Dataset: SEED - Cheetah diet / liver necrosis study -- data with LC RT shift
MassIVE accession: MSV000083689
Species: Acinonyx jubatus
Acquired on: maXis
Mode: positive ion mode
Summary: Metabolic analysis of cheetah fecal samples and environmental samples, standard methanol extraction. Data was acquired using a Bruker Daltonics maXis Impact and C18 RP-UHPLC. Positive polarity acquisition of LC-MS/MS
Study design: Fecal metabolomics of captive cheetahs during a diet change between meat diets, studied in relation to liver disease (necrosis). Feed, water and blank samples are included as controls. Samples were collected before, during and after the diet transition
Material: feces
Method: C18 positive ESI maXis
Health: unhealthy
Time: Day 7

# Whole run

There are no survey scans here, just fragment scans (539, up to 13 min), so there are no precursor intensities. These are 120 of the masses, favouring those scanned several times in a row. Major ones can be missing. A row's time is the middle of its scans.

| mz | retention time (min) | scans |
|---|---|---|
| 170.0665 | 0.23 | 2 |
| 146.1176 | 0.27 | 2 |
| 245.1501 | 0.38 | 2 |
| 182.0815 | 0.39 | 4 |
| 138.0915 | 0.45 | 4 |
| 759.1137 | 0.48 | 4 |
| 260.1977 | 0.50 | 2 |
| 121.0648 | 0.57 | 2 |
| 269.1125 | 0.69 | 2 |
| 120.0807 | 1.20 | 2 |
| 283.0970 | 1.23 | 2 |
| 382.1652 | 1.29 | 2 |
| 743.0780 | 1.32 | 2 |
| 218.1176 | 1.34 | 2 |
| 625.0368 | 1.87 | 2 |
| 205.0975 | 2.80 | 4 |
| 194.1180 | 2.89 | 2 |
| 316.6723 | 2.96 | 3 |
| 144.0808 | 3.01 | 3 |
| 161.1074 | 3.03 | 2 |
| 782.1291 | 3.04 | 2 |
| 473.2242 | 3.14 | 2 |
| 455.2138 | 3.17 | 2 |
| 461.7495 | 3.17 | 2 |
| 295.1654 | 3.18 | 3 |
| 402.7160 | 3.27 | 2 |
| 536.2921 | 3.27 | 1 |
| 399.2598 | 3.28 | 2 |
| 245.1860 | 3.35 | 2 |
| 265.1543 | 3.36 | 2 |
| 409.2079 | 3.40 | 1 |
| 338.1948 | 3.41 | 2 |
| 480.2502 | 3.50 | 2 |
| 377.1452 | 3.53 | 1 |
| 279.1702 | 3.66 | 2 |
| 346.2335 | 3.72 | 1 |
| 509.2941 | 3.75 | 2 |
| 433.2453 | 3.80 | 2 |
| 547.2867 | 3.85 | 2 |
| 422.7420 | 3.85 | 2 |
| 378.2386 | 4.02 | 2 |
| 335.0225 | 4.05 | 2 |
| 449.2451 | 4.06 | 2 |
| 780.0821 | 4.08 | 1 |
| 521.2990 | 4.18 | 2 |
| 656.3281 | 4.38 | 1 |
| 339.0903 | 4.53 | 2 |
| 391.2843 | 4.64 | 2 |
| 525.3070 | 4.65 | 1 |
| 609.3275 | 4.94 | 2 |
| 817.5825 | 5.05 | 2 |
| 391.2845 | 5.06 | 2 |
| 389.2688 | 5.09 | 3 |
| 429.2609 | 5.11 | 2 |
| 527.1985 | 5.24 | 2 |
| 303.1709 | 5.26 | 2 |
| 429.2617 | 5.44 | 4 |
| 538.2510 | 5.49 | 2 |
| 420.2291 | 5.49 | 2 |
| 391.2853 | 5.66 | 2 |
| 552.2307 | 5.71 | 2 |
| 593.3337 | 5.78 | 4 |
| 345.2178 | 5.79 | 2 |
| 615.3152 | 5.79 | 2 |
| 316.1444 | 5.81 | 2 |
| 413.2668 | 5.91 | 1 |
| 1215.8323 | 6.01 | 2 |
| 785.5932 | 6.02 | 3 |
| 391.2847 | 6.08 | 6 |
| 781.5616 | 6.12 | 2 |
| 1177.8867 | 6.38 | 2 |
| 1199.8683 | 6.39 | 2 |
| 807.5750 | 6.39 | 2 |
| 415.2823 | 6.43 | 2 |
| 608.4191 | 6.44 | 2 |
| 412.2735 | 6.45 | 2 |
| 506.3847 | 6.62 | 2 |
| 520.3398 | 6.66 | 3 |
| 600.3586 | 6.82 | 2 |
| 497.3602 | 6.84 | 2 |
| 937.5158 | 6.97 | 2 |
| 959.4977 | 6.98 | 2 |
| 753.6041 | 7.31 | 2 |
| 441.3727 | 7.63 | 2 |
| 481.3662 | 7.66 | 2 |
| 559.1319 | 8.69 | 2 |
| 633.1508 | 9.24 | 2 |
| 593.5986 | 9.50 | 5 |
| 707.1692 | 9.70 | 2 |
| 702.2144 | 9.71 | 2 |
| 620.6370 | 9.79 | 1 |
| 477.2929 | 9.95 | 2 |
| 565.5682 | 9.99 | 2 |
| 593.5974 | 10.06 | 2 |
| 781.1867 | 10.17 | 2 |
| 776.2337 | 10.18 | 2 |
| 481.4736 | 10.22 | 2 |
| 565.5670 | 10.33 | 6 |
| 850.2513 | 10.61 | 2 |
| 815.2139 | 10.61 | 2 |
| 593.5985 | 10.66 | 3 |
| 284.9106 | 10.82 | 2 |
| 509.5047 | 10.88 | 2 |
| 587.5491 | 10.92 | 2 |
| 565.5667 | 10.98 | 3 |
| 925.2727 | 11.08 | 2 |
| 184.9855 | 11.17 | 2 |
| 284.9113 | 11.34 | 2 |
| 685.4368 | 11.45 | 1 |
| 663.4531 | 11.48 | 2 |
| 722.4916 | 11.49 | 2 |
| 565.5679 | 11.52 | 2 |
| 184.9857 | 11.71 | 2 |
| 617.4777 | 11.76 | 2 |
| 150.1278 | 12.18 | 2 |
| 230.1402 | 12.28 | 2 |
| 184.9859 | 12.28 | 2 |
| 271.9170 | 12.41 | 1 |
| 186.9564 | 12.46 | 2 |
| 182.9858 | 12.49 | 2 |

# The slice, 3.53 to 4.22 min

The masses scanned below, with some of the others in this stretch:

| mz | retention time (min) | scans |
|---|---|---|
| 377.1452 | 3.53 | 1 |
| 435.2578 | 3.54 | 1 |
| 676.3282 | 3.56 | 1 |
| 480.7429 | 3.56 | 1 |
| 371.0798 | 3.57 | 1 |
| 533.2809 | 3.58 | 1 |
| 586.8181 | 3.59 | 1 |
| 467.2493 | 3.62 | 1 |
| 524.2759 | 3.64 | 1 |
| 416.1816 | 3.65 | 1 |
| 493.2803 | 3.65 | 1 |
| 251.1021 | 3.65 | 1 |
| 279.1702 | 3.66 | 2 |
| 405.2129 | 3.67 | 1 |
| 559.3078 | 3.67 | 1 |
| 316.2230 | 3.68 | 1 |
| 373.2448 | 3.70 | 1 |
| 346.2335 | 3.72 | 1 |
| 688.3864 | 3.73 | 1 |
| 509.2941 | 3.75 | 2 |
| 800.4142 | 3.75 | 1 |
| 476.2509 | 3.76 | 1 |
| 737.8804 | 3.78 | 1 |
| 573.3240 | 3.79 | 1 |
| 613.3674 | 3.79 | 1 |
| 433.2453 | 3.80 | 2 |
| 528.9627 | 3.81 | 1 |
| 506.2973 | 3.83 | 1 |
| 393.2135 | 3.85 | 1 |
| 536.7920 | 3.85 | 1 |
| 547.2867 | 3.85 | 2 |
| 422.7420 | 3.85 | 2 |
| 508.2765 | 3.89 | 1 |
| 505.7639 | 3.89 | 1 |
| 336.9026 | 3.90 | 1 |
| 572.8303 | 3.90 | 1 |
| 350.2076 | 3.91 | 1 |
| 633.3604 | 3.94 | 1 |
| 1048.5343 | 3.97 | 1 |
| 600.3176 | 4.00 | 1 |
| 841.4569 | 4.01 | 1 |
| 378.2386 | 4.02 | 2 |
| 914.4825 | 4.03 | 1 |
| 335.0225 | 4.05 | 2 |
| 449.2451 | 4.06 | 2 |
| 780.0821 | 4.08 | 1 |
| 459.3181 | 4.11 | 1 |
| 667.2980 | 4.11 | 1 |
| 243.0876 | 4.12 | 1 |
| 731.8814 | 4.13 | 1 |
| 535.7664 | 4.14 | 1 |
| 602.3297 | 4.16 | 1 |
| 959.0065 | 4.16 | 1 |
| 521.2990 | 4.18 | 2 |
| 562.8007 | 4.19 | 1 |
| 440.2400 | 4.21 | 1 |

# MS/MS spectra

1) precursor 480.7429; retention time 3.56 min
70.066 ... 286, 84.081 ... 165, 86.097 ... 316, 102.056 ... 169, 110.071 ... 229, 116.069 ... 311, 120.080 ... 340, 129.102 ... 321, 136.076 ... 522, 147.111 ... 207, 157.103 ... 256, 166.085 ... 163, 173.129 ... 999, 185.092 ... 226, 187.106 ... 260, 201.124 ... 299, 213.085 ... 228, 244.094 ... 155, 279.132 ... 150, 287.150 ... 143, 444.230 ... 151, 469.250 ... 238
By mass alone: 173.129 C8H17N2O2+, 136.076 C8H10NO+, 129.102 C6H13N2O+, 120.080 C8H10N+, 110.071 C5H8N3+, 86.097 C5H12N+, 84.081 C5H10N+, 70.066 C4H8N+. Often a marker: 136.076 (tyrosine immonium), 120.080 (phenylalanine immonium), 110.071 (histidine immonium); isomers are possible. No formula scored well. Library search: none.

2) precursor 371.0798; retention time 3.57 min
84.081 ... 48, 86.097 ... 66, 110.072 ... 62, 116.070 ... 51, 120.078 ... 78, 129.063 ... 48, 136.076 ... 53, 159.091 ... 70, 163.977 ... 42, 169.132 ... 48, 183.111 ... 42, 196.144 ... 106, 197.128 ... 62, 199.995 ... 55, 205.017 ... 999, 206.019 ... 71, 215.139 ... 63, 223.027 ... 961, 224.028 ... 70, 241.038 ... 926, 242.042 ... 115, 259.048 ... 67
Best ion formula, uncertain: C19H16ClN2O4+. A better scan would help confirm this. Confidence 0.71.
Peak assignments:
84.081 C5H10N+
116.070 C5H10NO2+
136.076 C8H10NO+
159.091 C10H11N2+
205.017 C10H6ClN2O+ (loss of C9H10O3)
223.027 C10H8ClN2O2+ (loss of C9H8O2)
241.038 C10H10ClN2O3+ (loss of C9H6O)

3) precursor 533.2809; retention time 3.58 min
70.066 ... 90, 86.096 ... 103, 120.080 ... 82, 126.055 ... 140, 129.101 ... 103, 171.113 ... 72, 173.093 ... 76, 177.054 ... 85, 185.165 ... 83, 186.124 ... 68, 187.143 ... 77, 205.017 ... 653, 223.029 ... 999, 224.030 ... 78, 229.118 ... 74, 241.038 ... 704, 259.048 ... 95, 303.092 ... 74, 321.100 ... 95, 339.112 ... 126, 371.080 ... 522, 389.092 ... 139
By mass alone: 173.093 C7H13N2O3+, 171.113 C8H15N2O2+, 126.055 C6H8NO2+, 86.096 C5H12N+. No formula scored well. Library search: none.

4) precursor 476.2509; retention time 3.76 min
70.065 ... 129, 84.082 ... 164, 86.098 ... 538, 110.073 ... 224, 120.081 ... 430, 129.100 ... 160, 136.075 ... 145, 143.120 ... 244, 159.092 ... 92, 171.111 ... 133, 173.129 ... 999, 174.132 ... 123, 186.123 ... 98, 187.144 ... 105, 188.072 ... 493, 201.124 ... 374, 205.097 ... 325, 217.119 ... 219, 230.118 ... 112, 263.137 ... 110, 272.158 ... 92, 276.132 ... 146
Likely formula C23H33N5O6 ([M+H]+, ion C23H34N5O6+). Confidence 0.94.
Peak assignments:
70.065 C4H8N+
84.082 C5H10N+
120.081 C8H10N+
136.075 C8H10NO+
159.092 C10H11N2+
173.129 C8H17N2O2+
186.123 C8H16N3O2+
187.144 C9H19N2O2+
201.124 C9H17N2O3+
205.097 C11H13N2O2+
217.119 C9H17N2O4+
230.118 C14H16NO2+
Chance of each structure for C23H33N5O6 [M+H]+:
CC(C)CC(NC(=O)C(N)CO)C(=O)NC(C)C(=O)NC(Cc1c[nH]c2ccccc12)C(=O)O (in silico), p=8%
CCC(C)C(NC(=O)C(N)CO)C(=O)NC(C)C(=O)NC(Cc1c[nH]c2ccccc12)C(=O)O (in silico), p=3%
not listed, p=89%

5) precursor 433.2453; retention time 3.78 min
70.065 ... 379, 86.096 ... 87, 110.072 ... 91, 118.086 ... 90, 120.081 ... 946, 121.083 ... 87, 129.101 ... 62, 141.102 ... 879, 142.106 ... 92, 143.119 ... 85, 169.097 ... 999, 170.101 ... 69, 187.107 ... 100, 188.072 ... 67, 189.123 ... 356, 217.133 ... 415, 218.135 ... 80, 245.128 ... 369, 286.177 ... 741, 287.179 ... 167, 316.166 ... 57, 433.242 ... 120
Likely formula C22H32N4O5 ([M+H]+, ion C22H33N4O5+). Confidence 0.99.
Peak assignments:
70.065 C4H8N+
86.096 C5H12N+
110.072 C5H8N3+
118.086 C5H12NO2+
120.081 C8H10N+
141.102 C7H13N2O+
169.097 C8H13N2O2+
187.107 C8H15N2O3+
188.072 C11H10NO2+
189.123 C8H17N2O3+
217.133 C13H17N2O+
245.128 C14H17N2O2+ (loss of C8H16N2O3)
286.177 C13H24N3O4+ (loss of C9H9NO)
316.166 C17H22N3O3+ (loss of C5H11NO2)
433.242 precursor
Chance of each structure for C22H32N4O5 [M+H]+:
CC(NC(=O)C1CCCN1C(=O)C(N)Cc1ccccc1)C(=O)NC(C(=O)O)C(C)C (in silico), p=21%
not listed, p=79%

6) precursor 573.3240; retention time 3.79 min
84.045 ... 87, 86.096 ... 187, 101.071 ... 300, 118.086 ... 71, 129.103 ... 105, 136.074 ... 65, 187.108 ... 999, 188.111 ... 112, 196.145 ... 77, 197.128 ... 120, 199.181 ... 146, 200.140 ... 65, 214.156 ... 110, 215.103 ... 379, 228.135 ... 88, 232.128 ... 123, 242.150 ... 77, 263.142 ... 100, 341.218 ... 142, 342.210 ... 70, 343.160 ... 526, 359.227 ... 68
Likely formula C25H44N6O9 ([M+H]+, ion C25H45N6O9+). Confidence 0.90.
Peak assignments:
84.045 C4H6NO+
86.096 C5H12N+
101.071 C4H9N2O+
118.086 C5H12NO2+
129.103 C6H13N2O+
187.108 C8H15N2O3+
196.145 C10H18N3O+
197.128 C10H17N2O2+
199.181 C11H23N2O+
200.140 C9H18N3O2+
214.156 C10H20N3O2+
228.135 C10H18N3O3+
232.128 C9H18N3O4+
242.150 C11H20N3O3+
343.160 C14H23N4O6+
Chance of each structure for C25H44N6O9 [M+H]+:
CC(C)CC(NC(=O)C(CCC(N)=O)NC(=O)C(NC(=O)C(N)CC(=O)O)C(C)C)C(=O)NC(C(=O)O)C(C)C (in silico), p=7%
CCC(C)C(NC(=O)C(CCC(N)=O)NC(=O)C(NC(=O)C(N)CC(=O)O)C(C)C)C(=O)NC(C(=O)O)C(C)C (in silico), p=4%
not listed, p=89%

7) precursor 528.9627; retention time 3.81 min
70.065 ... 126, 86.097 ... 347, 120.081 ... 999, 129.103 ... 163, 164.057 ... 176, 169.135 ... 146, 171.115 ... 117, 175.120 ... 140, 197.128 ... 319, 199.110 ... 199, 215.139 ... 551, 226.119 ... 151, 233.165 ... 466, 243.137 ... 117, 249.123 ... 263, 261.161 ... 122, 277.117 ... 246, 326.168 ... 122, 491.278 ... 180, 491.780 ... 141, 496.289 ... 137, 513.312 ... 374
By mass alone: 164.057 C6H6N5O+, 129.103 C6H13N2O+, 120.081 C8H10N+, 86.097 C5H12N+, 70.065 C4H8N+. Often a marker: 120.081 (phenylalanine immonium), 86.097 (leucine or isoleucine immonium); isomers are possible. No formula scored well. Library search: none.

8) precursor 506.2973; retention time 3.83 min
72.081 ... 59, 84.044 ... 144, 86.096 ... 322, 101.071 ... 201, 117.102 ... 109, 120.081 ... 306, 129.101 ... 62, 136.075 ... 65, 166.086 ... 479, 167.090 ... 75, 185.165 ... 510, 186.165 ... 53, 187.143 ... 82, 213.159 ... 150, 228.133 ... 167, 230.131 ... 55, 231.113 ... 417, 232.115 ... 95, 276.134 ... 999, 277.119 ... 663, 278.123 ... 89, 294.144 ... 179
Likely formula C25H39N5O6 ([M+H]+, ion C25H40N5O6+). Confidence 0.97.
Peak assignments:
72.081 C4H10N+
84.044 C4H6NO+
86.096 C5H12N+
101.071 C4H9N2O+
117.102 C5H13N2O+
120.081 C8H10N+
136.075 C8H10NO+
166.086 C9H12NO2+
185.165 C10H21N2O+
187.143 C9H19N2O2+
213.159 C11H21N2O2+
231.113 C13H15N2O2+
276.134 C14H18N3O3+
277.119 C14H17N2O4+
294.144 C14H20N3O4+
Chance of each structure for C25H39N5O6 [M+H]+:
CCC(C)C(N)C(=O)NC(C(=O)NC(CCC(N)=O)C(=O)NC(Cc1ccccc1)C(=O)O)C(C)C (in silico), p=20%
not listed, p=80%

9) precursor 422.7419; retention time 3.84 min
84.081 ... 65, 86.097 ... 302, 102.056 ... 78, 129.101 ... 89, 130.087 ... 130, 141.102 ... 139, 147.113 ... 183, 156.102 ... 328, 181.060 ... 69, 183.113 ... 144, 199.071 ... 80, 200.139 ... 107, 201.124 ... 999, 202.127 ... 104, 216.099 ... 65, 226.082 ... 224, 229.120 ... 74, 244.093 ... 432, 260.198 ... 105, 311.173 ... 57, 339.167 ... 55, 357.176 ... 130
By mass alone: 156.102 C8H14NO2+, 147.113 C6H15N2O2+, 141.102 C7H13N2O+, 130.087 C6H12NO2+, 86.097 C5H12N+, 84.081 C5H10N+. Often a marker: 86.097 (leucine or isoleucine immonium); isomers are possible. No formula scored well. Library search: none.

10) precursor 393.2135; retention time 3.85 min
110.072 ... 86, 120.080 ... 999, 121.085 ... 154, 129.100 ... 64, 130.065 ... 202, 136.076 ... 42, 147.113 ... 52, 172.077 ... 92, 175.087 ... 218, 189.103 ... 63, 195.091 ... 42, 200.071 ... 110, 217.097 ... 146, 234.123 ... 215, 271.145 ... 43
[M+H]+ of C19H28N4O5; a weak lead is Asn-Phe-Leu, CC(C)CC(NC(=O)C(Cc1ccccc1)NC(=O)C(N)CC(N)=O)C(=O)O or something close to it. Confidence 0.52. Likely class: Polypeptides.
Peak assignments:
110.072 C5H8N3+
120.080 C8H10N+
130.065 C9H8N+
136.076 C8H10NO+
147.113 C6H15N2O2+
175.087 C10H11N2O+
189.103 C11H13N2O+
200.071 C12H10NO2+ (loss of C7H19N3O3)
217.097 C12H13N2O2+ (loss of C7H16N2O3)
234.123 C12H16N3O2+ (loss of C7H13NO3)
271.145 C16H19N2O2+ (loss of C3H10N2O3)
Chance of each structure for C19H28N4O5 [M+H]+:
Asn-Phe-Leu, CC(C)CC(NC(=O)C(Cc1ccccc1)NC(=O)C(N)CC(N)=O)C(=O)O, p=32%
Asn-Phe-Ile, CCC(C)C(NC(=O)C(Cc1ccccc1)NC(=O)C(N)CC(N)=O)C(=O)O, p=9%
not listed, p=59%

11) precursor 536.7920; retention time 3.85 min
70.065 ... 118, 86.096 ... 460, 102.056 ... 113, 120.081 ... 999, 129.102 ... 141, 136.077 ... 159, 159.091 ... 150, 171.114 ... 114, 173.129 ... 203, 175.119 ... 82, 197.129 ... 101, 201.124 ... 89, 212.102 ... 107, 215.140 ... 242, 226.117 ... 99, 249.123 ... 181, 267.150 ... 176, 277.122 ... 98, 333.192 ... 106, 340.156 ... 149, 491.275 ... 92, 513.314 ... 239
By mass alone: 120.081 C8H10N+, 86.096 C5H12N+, 70.065 C4H8N+. Often a marker: 120.081 (phenylalanine immonium), 86.096 (leucine or isoleucine immonium); isomers are possible. No formula scored well. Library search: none.

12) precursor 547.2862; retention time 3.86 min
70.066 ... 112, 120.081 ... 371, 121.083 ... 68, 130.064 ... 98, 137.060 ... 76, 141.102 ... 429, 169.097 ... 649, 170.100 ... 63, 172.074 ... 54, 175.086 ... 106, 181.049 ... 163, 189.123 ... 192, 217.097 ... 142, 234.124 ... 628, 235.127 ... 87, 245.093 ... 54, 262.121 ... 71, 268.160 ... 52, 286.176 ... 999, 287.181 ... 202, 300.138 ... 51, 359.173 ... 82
Likely formula C26H38N6O7 ([M+H]+, ion C26H39N6O7+). Confidence 0.98.
Peak assignments:
70.066 C4H8N+
120.081 C8H10N+
130.064 C9H8N+
137.060 C8H9O2+
141.102 C7H13N2O+
169.097 C8H13N2O2+
175.086 C10H11N2O+
181.049 C9H9O4+
189.123 C8H17N2O3+
217.097 C12H13N2O2+
234.124 C12H16N3O2+
245.093 C13H13N2O3+
286.176 C13H24N3O4+
300.138 C21H18NO+
Chance of each structure for C26H38N6O7 [M+H]+:
CC(NC(=O)C1CCCN1C(=O)C(Cc1ccccc1)NC(=O)C(N)CC(N)=O)C(=O)NC(C(=O)O)C(C)C (in silico), p=23%
not listed, p=77%

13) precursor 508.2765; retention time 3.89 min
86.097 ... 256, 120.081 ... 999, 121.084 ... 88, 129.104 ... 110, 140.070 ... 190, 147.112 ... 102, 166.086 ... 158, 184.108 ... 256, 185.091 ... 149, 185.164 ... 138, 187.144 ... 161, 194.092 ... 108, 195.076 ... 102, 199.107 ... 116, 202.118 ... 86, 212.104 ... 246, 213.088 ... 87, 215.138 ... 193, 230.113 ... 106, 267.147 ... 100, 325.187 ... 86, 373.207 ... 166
Best ion formula, uncertain: C24H38N5O7+. A better scan would help confirm this. Confidence 0.67.
Peak assignments:
86.097 C5H12N+
120.081 C8H10N+
140.070 C7H10NO2+
166.086 C9H12NO2+
184.108 C8H14N3O2+
185.091 C6H11N5O2+•
185.164 C10H21N2O+
187.144 C9H19N2O2+
194.092 C9H12N3O2+
195.076 C9H11N2O3+
199.107 C9H15N2O3+
212.104 C9H14N3O3+
325.187 C15H25N4O4+ (loss of C9H13NO3)
373.207 C16H29N4O6+ (loss of C8H9NO)

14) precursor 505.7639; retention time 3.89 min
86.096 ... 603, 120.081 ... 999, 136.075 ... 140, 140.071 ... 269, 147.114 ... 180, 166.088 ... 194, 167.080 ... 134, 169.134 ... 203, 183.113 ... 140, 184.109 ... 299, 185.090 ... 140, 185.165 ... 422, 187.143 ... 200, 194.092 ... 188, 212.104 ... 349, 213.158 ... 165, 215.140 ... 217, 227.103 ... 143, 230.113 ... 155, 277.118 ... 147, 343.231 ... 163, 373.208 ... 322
By mass alone: 169.134 C9H17N2O+, 140.071 C7H10NO2+, 120.081 C8H10N+. Often a marker: 120.081 (phenylalanine immonium); isomers are possible. No formula scored well. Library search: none.

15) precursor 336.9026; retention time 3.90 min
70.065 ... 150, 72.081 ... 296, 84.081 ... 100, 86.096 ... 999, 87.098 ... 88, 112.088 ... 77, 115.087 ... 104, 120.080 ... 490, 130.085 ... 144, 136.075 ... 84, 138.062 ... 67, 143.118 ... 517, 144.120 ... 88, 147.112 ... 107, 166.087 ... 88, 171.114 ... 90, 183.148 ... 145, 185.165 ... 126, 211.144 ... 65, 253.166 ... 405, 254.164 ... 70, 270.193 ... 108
By mass alone: 115.087 C5H11N2O+, 86.096 C5H12N+, 84.081 C5H10N+, 72.081 C4H10N+, 70.065 C4H8N+. Often a marker: 86.096 (leucine or isoleucine immonium); isomers are possible. No formula scored well. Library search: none.

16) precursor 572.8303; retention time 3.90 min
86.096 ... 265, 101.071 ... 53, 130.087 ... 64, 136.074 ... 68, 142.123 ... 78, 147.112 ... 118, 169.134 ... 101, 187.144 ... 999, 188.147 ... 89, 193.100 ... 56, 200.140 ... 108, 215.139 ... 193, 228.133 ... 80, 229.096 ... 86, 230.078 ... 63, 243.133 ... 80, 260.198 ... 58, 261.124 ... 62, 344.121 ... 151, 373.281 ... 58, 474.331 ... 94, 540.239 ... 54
By mass alone: 169.134 C9H17N2O+, 147.112 C6H15N2O2+, 142.123 C8H16NO+, 130.087 C6H12NO2+, 101.071 C4H9N2O+, 86.096 C5H12N+. Often a marker: 86.096 (leucine or isoleucine immonium); isomers are possible. No formula scored well. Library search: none.

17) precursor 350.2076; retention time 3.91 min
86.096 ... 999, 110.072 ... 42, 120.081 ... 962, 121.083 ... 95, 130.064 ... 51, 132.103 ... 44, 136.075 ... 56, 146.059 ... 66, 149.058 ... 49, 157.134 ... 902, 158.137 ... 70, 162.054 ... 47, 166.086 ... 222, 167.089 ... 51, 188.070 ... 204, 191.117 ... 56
[M+H]+ of C18H27N3O4; a weak lead is Ala-Leu-Phe, CC(C)CC(NC(=O)C(C)N)C(=O)NC(Cc1ccccc1)C(=O)O or something close to it. Confidence 0.53.
Peak assignments:
86.096 C5H12N+
110.072 C5H8N3+
120.081 C8H10N+
157.134 C8H17N2O+ (loss of C10H11NO3)
166.086 C9H12NO2+ (loss of C9H16N2O2)
188.070 C11H10NO2+ (loss of C7H18N2O2)
Chance of each structure for C18H27N3O4 [M+H]+:
Ala-Leu-Phe, CC(C)CC(NC(=O)C(C)N)C(=O)NC(Cc1ccccc1)C(=O)O, p=40%
Ala-Ile-Phe, CCC(C)C(NC(=O)C(C)N)C(=O)NC(Cc1ccccc1)C(=O)O, p=4%
Ala-Phe-Leu, CC(C)CC(NC(=O)C(Cc1ccccc1)NC(=O)C(C)N)C(=O)O, p=3%
not listed, p=53%

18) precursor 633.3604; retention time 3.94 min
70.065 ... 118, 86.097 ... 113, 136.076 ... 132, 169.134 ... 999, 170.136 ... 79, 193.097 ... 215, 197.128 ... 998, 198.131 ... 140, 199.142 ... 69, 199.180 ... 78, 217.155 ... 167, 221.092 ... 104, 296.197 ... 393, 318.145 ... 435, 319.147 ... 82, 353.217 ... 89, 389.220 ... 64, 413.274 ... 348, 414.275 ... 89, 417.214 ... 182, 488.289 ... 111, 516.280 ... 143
Likely formula C31H48N6O8 ([M+H]+, ion C31H49N6O8+). Confidence 0.91.
Peak assignments:
70.065 C4H8N+
86.097 C5H12N+
136.076 C8H10NO+
169.134 C9H17N2O+
193.097 C10H13N2O2+
197.128 C10H17N2O2+
199.180 C11H23N2O+
217.155 C10H21N2O3+
221.092 C11H13N2O3+
296.197 C15H26N3O3+
318.145 C16H20N3O4+
353.217 C16H33O8+
413.274 C20H37N4O5+
414.275 C24H36N3O3+
417.214 C21H29N4O5+
516.280 C26H38N5O6+ (loss of C5H11NO2)
Chance of each structure for C31H48N6O8 [M+H]+:
CC(C)C(NC(=O)C(NC(=O)C(NC(=O)C1CCCN1C(=O)C(Cc1ccc(O)cc1)NC(=O)CN)C(C)C)C(C)C)C(=O)O (in silico), p=22%
not listed, p=78%

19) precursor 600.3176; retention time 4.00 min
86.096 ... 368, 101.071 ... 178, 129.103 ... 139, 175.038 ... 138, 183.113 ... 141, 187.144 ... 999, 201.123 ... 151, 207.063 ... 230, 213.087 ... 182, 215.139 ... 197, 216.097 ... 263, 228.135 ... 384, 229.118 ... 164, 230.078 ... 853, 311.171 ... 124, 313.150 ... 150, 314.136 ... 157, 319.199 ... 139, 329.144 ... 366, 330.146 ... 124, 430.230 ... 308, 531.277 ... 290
By mass alone: 129.103 C6H13N2O+, 101.071 C4H9N2O+, 86.096 C5H12N+. Often a marker: 86.096 (leucine or isoleucine immonium); isomers are possible. No formula scored well. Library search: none.

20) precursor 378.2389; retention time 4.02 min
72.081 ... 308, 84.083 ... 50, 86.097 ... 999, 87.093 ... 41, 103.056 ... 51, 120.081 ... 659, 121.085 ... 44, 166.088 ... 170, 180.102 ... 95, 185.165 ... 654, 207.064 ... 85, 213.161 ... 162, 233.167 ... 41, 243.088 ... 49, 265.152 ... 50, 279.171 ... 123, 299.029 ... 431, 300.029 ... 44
Likely formula C20H31N3O4 ([M+H]+, ion C20H32N3O4+). Confidence 0.96. Likely class: Polypeptides.
Peak assignments:
72.081 C4H10N+
86.097 C5H12N+
120.081 C8H10N+
180.102 C10H14NO2+ (loss of C10H18N2O2)
185.165 C10H21N2O+ (loss of C10H11NO3)
207.064 C11H11O4+ (loss of C9H21N3)
213.161 C11H21N2O2+ (loss of C9H11NO2)
279.171 C15H23N2O3+ (loss of C5H9NO)
Chance of each structure for C20H31N3O4 [M+H]+:
Val-Leu-Phe, CC(C)CC(NC(=O)C(N)C(C)C)C(=O)NC(Cc1ccccc1)C(=O)O, p=19%
Val-Ile-Phe, CCC(C)C(NC(=O)C(N)C(C)C)C(=O)NC(Cc1ccccc1)C(=O)O, p=8%
not listed, p=73%

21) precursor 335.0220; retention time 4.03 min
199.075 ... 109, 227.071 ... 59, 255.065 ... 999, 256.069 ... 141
Ion formula C15H11O7S+; adduct and structure open. Confidence 0.99.
Peak assignments:
199.075 C13H11O2+ (loss of C2O5S)
227.071 C14H11O3+ (loss of CO4S)
255.065 C15H11O4+ (loss of SO3)

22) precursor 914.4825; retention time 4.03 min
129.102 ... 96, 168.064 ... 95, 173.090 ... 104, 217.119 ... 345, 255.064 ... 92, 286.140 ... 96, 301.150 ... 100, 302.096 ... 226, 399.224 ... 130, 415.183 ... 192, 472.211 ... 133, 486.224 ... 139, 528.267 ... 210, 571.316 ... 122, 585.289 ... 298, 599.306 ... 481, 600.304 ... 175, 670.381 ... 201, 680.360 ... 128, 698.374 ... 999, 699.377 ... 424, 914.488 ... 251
Best ion formula, uncertain: C40H68N9O15+. Confidence 0.62.
Peak assignments:
129.102 C6H13N2O+
255.064 C15H11O4+
286.140 C12H20N3O5+
914.488 precursor

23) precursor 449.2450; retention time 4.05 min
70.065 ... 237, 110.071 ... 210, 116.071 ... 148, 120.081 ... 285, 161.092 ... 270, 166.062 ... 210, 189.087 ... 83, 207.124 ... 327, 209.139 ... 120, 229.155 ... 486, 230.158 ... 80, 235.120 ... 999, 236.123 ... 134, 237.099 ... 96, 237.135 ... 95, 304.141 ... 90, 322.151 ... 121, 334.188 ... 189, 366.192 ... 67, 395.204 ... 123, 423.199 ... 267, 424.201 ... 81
Probably not a sample metabolite as such: magnesium adduct ion, MgC17H37N4O8+. Confidence 0.81.

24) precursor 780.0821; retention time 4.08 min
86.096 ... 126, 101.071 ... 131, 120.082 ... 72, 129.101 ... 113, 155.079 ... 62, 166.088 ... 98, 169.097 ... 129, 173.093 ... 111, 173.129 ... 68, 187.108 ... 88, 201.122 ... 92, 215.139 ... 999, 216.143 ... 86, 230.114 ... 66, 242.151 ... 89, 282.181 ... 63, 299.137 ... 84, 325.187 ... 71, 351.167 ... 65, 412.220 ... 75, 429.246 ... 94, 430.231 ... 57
By mass alone: 101.071 C4H9N2O+, 86.096 C5H12N+. No formula scored well. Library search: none.

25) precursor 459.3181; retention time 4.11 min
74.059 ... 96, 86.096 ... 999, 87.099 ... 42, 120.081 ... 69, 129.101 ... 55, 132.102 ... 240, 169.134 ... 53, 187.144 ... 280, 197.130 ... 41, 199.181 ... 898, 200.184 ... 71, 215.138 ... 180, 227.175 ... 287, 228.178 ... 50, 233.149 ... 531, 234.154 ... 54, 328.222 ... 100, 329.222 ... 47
Likely formula C22H42N4O6 ([M+H]+, ion C22H43N4O6+). Confidence 0.99.
Peak assignments:
74.059 C3H8NO+
86.096 C5H12N+
120.081 C8H10N+
132.102 C6H14NO2+
169.134 C9H17N2O+
187.144 C9H19N2O2+
199.181 C11H23N2O+
215.138 C10H19N2O3+
227.175 C12H23N2O2+
233.149 C10H21N2O4+
328.222 C16H30N3O4+ (loss of C6H13NO2)
329.222 C20H29N2O2+

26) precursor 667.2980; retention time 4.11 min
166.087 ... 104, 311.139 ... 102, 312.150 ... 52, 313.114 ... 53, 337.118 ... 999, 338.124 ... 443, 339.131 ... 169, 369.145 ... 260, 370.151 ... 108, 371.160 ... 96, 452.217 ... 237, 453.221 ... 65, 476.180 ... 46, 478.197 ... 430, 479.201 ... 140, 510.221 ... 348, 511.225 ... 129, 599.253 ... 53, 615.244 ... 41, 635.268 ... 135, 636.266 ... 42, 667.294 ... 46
Likely formula C34H42N4O10 ([M+H]+, ion C34H43N4O10+). Confidence 0.95.
Peak assignments:
166.087 C9H12NO2+
311.139 C18H19N2O3+
312.150 C21H18N3+
337.118 C19H17N2O4+
339.131 C14H19N4O6+
369.145 C20H21N2O5+
371.160 C20H23N2O5+
452.217 C25H30N3O5+
476.180 C26H26N3O6+ (loss of C8H17NO4)
478.197 C26H28N3O6+ (loss of C8H15NO4)
510.221 C24H34N2O10+•
615.244 C33H35N4O8+
667.294 precursor
Chance of each structure for C34H42N4O10 [M+H]+:
COC(=O)C1C(=O)c2c([nH]c(CC3NC(=O)C(C)=C3CCO)c2C)C1c1[nH]c(CC2NC(=O)C(C(O)CO)=C2C)c(C)c1CCC(=O)O (in silico), p=16%
not listed, p=84%

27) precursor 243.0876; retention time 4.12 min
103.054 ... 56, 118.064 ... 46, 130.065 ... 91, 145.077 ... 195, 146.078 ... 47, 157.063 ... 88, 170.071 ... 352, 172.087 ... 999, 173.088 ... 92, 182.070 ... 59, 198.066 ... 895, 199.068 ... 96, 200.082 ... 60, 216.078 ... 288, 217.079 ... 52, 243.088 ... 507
Putatively lumichrome (C12H10N4O2, [M+H]+): Cc1cc2nc3[nH]c(=O)[nH]c(=O)c3nc2cc1C.
Peak assignments:
103.054 C8H7+ (loss of C4H4N4O2)
118.064 C8H8N+ (loss of C4H3N3O2)
130.065 C9H8N+ (loss of C3H3N3O2)
145.077 C9H9N2+ (loss of C3H2N2O2)
170.071 C10H8N3+ (loss of C2H3NO2)
172.087 C10H10N3+ (loss of C2HNO2)
198.066 C11H8N3O+ (loss of CH3NO)
200.082 C11H10N3O+ (loss of HNCO)
216.078 C11H10N3O2+ (loss of HCN)
243.088 precursor

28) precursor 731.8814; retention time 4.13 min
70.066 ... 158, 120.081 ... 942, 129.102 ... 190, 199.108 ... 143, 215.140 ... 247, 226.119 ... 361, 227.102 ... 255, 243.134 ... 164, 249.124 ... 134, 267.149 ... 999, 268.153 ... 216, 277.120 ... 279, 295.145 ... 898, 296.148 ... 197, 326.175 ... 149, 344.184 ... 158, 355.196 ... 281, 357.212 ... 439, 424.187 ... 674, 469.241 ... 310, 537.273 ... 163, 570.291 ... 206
By mass alone: 120.081 C8H10N+. Often a marker: 120.081 (phenylalanine immonium); isomers are possible. No formula scored well. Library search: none.

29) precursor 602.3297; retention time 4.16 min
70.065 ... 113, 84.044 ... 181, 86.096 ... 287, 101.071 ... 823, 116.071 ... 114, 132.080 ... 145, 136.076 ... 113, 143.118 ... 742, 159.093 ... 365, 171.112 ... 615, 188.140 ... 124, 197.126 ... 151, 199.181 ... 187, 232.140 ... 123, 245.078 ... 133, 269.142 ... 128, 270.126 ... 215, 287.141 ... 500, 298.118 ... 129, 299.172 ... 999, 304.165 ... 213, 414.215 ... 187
Likely formula C29H43N7O7 ([M+H]+, ion C29H44N7O7+). Confidence 0.96.
Peak assignments:
70.065 C4H8N+
84.044 C4H6NO+
86.096 C5H12N+
101.071 C4H9N2O+
116.071 C5H10NO2+
132.080 C9H10N+
136.076 C8H10NO+
143.118 C7H15N2O+
159.093 C10H11N2+
171.112 C8H15N2O2+
188.140 C8H18N3O2+
197.126 C8H15N5O+•
199.181 C11H23N2O+
232.140 C8H18N5O3+
245.078 C10H9N6O2+
269.142 C17H19NO2+•
270.126 C17H18O3+•
287.141 C19H17N3+•
298.118 C16H16N3O3+
299.172 C13H23N4O4+
304.165 C16H22N3O3+
Chance of each structure for C29H43N7O7 [M+H]+:
CC(C)CC(NC(=O)CN)C(=O)NC(CCC(N)=O)C(=O)NC(Cc1c[nH]c2ccccc12)C(=O)NC(C(=O)O)C(C)C (in silico), p=7%
CCC(C)C(NC(=O)CN)C(=O)NC(CCC(N)=O)C(=O)NC(Cc1c[nH]c2ccccc12)C(=O)NC(C(=O)O)C(C)C (in silico), p=5%
not listed, p=88%

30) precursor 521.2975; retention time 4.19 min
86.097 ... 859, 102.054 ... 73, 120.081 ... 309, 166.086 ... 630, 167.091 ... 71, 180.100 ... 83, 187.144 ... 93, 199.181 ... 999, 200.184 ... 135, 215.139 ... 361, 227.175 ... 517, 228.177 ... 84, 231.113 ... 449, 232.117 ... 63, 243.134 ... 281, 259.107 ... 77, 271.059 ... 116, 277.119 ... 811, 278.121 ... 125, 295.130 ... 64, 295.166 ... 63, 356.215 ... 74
Likely formula C26H40N4O7 ([M+H]+, ion C26H41N4O7+). Confidence 0.98.
Peak assignments:
86.097 C5H12N+
102.054 C4H8NO2+
120.081 C8H10N+
166.086 C9H12NO2+
187.144 C9H19N2O2+
199.181 C11H23N2O+
215.139 C10H19N2O3+
227.175 C12H23N2O2+
231.113 C13H15N2O2+
243.134 C11H19N2O4+
259.107 C14H15N2O3+
271.059 C15H11O5+
277.119 C14H17N2O4+
295.166 C15H23N2O4+
Chance of each structure for C26H40N4O7 [M+H]+:
CCC(C)C(N)C(=O)NC(C(=O)NC(CCC(=O)O)C(=O)NC(Cc1ccccc1)C(=O)O)C(C)CC (in silico), p=11%
CCC(C)C(N)C(=O)NC(CC(C)C)C(=O)NC(CCC(=O)O)C(=O)NC(Cc1ccccc1)C(=O)O (in silico), p=4%
CCC(C)C(NC(=O)C(N)CC(C)C)C(=O)NC(CCC(=O)O)C(=O)NC(Cc1ccccc1)C(=O)O (in silico), p=4%
not listed, p=81%

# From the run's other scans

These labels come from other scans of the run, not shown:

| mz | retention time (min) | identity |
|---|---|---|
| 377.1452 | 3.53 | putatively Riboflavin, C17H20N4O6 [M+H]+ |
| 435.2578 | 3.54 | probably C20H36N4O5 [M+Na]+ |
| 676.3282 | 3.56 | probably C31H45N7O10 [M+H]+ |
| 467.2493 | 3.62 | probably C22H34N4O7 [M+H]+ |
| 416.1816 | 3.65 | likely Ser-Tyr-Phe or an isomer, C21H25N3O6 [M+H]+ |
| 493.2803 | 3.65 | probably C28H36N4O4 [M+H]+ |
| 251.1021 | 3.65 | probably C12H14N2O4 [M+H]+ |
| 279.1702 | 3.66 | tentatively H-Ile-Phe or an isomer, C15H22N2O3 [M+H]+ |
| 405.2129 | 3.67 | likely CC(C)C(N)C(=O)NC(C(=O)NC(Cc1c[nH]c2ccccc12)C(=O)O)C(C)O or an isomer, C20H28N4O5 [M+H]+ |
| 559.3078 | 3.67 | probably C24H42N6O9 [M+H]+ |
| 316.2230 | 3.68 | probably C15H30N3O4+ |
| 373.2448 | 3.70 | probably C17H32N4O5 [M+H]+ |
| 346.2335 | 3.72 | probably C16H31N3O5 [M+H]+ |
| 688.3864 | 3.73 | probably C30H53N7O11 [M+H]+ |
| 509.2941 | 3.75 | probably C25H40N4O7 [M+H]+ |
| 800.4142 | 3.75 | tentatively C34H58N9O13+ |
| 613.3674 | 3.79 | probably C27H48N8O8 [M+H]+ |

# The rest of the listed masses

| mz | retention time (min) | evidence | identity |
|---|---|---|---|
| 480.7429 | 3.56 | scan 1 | no label |
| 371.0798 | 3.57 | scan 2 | tentatively C19H16ClN2O4+ |
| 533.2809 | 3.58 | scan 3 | no label |
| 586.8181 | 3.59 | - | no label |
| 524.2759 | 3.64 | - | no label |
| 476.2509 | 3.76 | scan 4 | probably C23H33N5O6 [M+H]+ |
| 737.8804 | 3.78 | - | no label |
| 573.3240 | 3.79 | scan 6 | probably C25H44N6O9 [M+H]+ |
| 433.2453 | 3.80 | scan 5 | probably C22H32N4O5 [M+H]+ |
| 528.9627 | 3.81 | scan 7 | no label |
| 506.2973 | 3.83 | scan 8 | probably C25H39N5O6 [M+H]+ |
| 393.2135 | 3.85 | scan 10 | tentatively Asn-Phe-Leu or an isomer, C19H28N4O5 [M+H]+ |
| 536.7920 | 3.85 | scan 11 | no label |
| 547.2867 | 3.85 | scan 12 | probably C26H38N6O7 [M+H]+ |
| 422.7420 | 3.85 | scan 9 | no label |
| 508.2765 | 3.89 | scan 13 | tentatively C24H38N5O7+ |
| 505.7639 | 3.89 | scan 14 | no label |
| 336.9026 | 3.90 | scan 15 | no label |
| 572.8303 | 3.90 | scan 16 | no label |
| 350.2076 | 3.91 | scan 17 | tentatively Ala-Leu-Phe or an isomer, C18H27N3O4 [M+H]+ |
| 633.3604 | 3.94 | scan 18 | probably C31H48N6O8 [M+H]+ |
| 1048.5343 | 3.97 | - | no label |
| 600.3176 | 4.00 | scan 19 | no label |
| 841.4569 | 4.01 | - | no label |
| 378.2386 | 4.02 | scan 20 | probably C20H31N3O4 [M+H]+ |
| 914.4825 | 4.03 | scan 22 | tentatively C40H68N9O15+ |
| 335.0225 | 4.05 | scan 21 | C15H11O7S+ |
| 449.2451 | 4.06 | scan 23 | probably a magnesium adduct ion |
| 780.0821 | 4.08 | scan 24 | no label |
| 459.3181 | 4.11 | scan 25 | probably C22H42N4O6 [M+H]+ |
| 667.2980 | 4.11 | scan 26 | probably C34H42N4O10 [M+H]+ |
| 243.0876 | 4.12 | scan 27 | putatively lumichrome, C12H10N4O2 [M+H]+ |
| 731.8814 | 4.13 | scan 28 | no label |
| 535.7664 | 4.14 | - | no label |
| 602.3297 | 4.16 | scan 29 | probably C29H43N7O7 [M+H]+ |
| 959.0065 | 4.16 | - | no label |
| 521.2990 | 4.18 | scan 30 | probably C26H40N4O7 [M+H]+ |
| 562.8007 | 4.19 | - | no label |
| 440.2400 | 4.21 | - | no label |